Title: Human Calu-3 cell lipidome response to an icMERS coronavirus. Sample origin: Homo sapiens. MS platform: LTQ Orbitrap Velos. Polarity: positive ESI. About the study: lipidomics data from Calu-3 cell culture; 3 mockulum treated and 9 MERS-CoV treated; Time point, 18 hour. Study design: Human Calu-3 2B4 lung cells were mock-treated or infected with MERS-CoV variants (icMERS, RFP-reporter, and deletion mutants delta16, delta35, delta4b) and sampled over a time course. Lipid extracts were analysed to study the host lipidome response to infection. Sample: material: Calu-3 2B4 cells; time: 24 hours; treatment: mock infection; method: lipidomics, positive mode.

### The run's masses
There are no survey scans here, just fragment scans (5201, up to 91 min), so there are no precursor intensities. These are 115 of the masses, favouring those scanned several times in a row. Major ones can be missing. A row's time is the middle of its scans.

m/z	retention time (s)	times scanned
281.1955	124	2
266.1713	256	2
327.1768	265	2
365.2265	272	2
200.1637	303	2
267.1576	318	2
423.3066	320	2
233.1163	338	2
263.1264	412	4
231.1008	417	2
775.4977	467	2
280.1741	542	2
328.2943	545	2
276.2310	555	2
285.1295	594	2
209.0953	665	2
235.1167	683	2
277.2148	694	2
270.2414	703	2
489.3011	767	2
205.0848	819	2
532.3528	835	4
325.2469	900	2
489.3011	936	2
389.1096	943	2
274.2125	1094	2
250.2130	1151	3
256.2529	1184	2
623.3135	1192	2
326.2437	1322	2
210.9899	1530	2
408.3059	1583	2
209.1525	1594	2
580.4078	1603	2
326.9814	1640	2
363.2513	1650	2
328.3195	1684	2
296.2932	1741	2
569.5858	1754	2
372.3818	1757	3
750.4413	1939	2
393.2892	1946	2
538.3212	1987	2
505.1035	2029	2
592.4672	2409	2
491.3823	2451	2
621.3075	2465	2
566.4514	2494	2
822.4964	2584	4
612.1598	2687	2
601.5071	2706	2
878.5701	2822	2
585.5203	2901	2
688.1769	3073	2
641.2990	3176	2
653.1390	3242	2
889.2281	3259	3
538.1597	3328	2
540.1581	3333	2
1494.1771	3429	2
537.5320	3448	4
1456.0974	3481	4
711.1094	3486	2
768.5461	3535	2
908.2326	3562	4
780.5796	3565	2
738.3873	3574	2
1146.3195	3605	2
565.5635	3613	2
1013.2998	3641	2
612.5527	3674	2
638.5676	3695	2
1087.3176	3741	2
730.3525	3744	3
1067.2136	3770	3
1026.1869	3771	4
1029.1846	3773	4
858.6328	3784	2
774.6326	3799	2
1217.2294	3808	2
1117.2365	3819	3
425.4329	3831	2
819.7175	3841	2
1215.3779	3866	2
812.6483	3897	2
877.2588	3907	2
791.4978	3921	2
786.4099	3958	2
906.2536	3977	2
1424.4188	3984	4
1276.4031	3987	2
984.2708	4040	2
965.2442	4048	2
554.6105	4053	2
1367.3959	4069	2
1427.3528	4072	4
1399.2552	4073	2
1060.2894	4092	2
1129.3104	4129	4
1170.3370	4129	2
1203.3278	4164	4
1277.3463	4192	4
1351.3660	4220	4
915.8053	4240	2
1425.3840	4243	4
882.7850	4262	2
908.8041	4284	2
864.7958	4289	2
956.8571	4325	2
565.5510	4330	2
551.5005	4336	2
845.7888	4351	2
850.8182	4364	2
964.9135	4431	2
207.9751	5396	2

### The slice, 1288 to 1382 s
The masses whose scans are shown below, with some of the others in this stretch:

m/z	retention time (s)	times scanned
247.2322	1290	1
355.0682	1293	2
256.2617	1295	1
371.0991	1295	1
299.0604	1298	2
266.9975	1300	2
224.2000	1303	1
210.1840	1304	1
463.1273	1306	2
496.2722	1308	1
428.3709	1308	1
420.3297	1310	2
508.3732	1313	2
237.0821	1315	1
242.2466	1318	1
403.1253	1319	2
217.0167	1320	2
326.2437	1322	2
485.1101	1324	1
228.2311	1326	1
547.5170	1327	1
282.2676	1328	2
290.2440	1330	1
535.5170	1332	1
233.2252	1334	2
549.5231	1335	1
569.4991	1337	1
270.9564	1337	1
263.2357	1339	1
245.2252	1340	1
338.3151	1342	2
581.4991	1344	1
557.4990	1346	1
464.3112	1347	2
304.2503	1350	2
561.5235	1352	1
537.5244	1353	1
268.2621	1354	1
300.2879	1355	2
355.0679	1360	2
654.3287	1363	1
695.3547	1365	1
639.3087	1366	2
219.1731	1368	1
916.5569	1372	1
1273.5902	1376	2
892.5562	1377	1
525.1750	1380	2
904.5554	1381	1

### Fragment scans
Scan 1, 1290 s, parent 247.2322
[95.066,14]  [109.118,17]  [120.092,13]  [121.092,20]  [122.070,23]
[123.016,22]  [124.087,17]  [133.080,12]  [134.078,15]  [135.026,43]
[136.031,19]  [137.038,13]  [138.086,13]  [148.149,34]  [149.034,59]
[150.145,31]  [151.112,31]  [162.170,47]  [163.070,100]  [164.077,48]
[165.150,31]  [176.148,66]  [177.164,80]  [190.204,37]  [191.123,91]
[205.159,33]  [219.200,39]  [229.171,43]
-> Unassigned.

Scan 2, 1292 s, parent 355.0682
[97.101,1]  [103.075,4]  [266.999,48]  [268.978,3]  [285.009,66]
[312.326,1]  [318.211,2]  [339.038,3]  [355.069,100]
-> Likely siloxane background ion. Estimated probability 0.95.

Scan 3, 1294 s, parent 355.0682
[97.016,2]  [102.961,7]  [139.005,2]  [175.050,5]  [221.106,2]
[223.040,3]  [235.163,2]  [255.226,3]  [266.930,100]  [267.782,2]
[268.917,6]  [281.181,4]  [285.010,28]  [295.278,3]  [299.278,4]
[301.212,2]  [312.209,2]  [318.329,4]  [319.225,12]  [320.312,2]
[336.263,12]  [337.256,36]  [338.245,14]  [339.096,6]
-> Likely siloxane background ion. A better scan would help confirm this. Estimated probability 0.93.

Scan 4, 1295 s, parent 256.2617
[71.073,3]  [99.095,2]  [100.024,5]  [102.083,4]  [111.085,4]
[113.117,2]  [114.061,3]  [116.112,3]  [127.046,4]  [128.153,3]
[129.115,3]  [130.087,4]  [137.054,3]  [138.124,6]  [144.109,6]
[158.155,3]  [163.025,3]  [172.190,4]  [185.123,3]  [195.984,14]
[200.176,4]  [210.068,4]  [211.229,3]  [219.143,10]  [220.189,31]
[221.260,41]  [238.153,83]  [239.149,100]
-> Tentative composition C16H34NO+. A better scan would help confirm this. Much of the strong signal is not assigned to this ion.

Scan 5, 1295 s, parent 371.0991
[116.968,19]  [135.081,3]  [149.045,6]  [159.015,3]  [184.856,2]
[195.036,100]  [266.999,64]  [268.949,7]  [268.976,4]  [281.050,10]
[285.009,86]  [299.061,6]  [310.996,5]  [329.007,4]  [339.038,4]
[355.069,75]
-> Likely siloxane background ion. Estimated probability 0.95.

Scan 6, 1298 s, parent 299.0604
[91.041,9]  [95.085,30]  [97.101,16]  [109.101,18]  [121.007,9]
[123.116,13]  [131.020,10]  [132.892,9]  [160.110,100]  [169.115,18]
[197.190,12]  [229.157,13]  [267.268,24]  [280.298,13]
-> Fragments with one fitting formula: 97.101 C7H13+, 95.085 C7H11+.

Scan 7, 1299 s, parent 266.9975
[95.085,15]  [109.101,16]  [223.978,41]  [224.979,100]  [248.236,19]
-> Unassigned.

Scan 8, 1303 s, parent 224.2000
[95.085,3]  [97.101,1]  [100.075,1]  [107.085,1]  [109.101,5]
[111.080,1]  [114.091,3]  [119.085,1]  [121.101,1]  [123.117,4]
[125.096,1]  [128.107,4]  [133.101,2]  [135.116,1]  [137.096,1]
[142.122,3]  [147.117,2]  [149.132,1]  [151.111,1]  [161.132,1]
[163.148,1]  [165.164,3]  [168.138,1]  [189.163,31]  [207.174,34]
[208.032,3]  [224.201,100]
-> A weak lead: FA 14:2 amide, C14H25NO, [M+H]+. Estimated probability 0.75.
Annotated peaks: 95.085: C7H11+ | 109.101: C8H13+ | 114.091: C6H12NO+ | 123.117: C9H15+ | 128.107: C7H14NO+ loss of C7H12 | 142.122: C8H16NO+ loss of C6H10 | 147.117: C11H15+ | 165.164: C12H21+ loss of C2H5NO | 189.163: C14H21+ loss of H2O + NH3 | 207.174: C14H23O+ loss of NH3 | 224.201: precursor

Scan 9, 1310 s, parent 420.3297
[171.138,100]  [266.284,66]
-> Tentative composition C22H46NO6+. Estimated probability 0.65.
Annotated peaks: 171.138: C10H19O2+ | 266.284: C18H36N+

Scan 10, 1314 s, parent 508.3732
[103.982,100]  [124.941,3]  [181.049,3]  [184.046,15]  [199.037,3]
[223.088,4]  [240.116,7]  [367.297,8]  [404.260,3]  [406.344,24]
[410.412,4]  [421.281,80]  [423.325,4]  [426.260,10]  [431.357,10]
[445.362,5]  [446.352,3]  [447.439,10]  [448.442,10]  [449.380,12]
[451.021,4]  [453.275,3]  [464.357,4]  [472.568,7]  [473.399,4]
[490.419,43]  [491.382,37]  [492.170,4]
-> Tentative composition C26H55NO6P+.

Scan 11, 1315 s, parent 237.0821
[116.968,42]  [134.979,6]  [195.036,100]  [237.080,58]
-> Likely inorganic or metal-containing ion. Estimated probability 0.93.

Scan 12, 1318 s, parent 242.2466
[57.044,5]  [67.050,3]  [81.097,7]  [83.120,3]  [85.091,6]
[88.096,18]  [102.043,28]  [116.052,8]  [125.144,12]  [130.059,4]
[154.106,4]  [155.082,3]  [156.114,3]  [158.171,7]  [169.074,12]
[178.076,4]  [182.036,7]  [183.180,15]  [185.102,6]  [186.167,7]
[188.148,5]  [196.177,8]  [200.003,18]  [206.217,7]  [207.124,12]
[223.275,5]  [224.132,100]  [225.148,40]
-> Tentative composition C15H32NO+. Much of the strong signal is not assigned to this ion.

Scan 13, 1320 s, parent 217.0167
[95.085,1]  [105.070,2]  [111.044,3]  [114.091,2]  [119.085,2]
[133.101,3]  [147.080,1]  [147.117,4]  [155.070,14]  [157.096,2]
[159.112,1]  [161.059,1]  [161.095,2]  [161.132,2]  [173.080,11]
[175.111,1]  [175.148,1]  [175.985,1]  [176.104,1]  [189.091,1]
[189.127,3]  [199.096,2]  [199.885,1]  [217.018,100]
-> Fragments with one fitting formula: 111.044 C6H7O2+.

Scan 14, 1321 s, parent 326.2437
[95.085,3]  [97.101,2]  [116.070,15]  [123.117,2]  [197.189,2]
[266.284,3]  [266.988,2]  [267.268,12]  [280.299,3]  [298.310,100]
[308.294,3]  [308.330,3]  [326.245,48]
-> Tentative composition C20H33NNaO+. This ion alone may not settle the call. Much of the strong signal is not assigned to this ion.

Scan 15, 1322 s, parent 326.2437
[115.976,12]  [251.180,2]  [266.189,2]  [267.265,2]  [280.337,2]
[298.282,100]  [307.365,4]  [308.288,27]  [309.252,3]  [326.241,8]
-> Tentative composition C20H33NNaO+. This ion alone may not settle the call. Much of the strong signal is not assigned to this ion.

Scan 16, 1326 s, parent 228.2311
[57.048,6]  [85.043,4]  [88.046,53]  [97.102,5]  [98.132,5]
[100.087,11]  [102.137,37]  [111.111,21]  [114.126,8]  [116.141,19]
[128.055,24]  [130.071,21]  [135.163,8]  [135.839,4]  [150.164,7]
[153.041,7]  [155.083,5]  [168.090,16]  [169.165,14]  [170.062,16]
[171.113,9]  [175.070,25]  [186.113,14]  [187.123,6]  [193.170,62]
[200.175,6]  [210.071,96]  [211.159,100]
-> Tentative composition C14H30NO+. Much of the strong signal is not assigned to this ion.

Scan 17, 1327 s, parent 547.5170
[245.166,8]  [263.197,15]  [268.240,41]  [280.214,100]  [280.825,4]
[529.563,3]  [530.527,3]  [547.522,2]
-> Tentative formulas, best first: C35H67N2O2+, score 0.33.

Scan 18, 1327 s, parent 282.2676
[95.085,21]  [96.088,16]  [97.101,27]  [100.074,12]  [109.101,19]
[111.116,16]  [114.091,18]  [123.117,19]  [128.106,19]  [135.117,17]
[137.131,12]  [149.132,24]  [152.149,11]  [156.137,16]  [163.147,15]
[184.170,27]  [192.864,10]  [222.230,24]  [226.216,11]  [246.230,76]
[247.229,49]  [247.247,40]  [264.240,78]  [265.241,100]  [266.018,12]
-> Not annotated.

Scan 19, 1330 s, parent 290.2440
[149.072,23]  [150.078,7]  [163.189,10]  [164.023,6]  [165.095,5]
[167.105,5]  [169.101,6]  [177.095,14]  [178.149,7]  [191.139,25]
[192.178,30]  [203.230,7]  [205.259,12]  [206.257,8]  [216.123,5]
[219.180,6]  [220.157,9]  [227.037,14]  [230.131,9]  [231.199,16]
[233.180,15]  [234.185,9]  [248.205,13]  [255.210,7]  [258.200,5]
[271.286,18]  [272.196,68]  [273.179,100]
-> Ion formula C17H33NNaO+; adduct and structure open. This ion alone may not settle the call. Much of the strong signal is not assigned to this ion.

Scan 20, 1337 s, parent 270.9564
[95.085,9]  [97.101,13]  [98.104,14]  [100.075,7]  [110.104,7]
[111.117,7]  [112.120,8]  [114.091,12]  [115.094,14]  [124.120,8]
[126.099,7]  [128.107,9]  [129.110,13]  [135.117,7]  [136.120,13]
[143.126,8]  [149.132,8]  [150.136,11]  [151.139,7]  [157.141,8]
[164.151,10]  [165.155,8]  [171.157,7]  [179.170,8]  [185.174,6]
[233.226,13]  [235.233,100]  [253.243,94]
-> No annotation.

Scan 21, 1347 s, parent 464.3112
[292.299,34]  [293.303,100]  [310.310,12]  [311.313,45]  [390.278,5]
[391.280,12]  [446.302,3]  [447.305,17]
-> Ion formula C23H47NO6P+; adduct and structure open.

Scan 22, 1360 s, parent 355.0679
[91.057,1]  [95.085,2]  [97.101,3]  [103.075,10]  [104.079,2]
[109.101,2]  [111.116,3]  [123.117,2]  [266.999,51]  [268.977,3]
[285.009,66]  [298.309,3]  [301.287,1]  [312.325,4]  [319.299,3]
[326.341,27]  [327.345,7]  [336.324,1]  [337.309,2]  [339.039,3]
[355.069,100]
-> Likely siloxane background ion. Estimated probability 0.95.

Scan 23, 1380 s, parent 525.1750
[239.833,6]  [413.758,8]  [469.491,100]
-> Tentative composition C25H35O8P2+. A better scan would help confirm this. Much of the strong signal is not assigned to this ion.

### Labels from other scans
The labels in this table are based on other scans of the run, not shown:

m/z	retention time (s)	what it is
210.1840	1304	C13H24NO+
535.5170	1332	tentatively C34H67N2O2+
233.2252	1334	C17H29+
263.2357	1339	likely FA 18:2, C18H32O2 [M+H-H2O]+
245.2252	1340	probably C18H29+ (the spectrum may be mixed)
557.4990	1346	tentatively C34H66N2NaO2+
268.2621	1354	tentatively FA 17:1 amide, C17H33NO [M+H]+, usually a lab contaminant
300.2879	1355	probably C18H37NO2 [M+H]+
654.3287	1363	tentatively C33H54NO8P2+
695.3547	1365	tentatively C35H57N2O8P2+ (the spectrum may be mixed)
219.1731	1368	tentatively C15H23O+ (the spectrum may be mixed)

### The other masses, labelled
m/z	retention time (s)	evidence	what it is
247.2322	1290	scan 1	no label
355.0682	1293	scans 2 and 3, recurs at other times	probably a siloxane background ion (perhaps background, or a peak's tail)
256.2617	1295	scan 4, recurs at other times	tentatively C16H34NO+ (the spectrum may be mixed) (perhaps background, or a peak's tail)
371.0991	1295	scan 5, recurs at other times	probably a siloxane background ion (perhaps background, or a peak's tail)
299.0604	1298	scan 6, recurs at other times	no label (perhaps background, or a peak's tail)
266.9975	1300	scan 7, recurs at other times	no label (perhaps background, or a peak's tail)
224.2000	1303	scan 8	tentatively FA 14:2 amide, C14H25NO [M+H]+
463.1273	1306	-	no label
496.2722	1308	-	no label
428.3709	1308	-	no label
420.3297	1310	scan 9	tentatively C22H46NO6+
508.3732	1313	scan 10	tentatively C26H55NO6P+
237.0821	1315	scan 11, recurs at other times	probably an inorganic or metal-containing ion (perhaps background, or a peak's tail)
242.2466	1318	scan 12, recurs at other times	tentatively C15H32NO+ (the spectrum may be mixed) (perhaps background, or a peak's tail)
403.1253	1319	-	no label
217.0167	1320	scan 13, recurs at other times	no label (perhaps background, or a peak's tail)
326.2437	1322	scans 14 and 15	tentatively C20H33NNaO+ (the spectrum may be mixed)
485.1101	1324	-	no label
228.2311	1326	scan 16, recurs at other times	tentatively C14H30NO+ (the spectrum may be mixed) (perhaps background, or a peak's tail)
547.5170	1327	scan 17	no label
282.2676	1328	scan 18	no label
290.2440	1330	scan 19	probably C17H33NNaO+ (the spectrum may be mixed)
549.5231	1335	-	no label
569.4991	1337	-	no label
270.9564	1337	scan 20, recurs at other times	no label (perhaps background, or a peak's tail)
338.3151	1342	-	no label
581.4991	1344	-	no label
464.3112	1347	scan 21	probably C23H47NO6P+
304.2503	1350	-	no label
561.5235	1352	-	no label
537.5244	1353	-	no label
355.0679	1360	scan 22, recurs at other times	probably a siloxane background ion (perhaps background, or a peak's tail)
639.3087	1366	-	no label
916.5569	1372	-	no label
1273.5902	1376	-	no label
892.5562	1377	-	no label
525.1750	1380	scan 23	tentatively C25H35O8P2+ (the spectrum may be mixed)
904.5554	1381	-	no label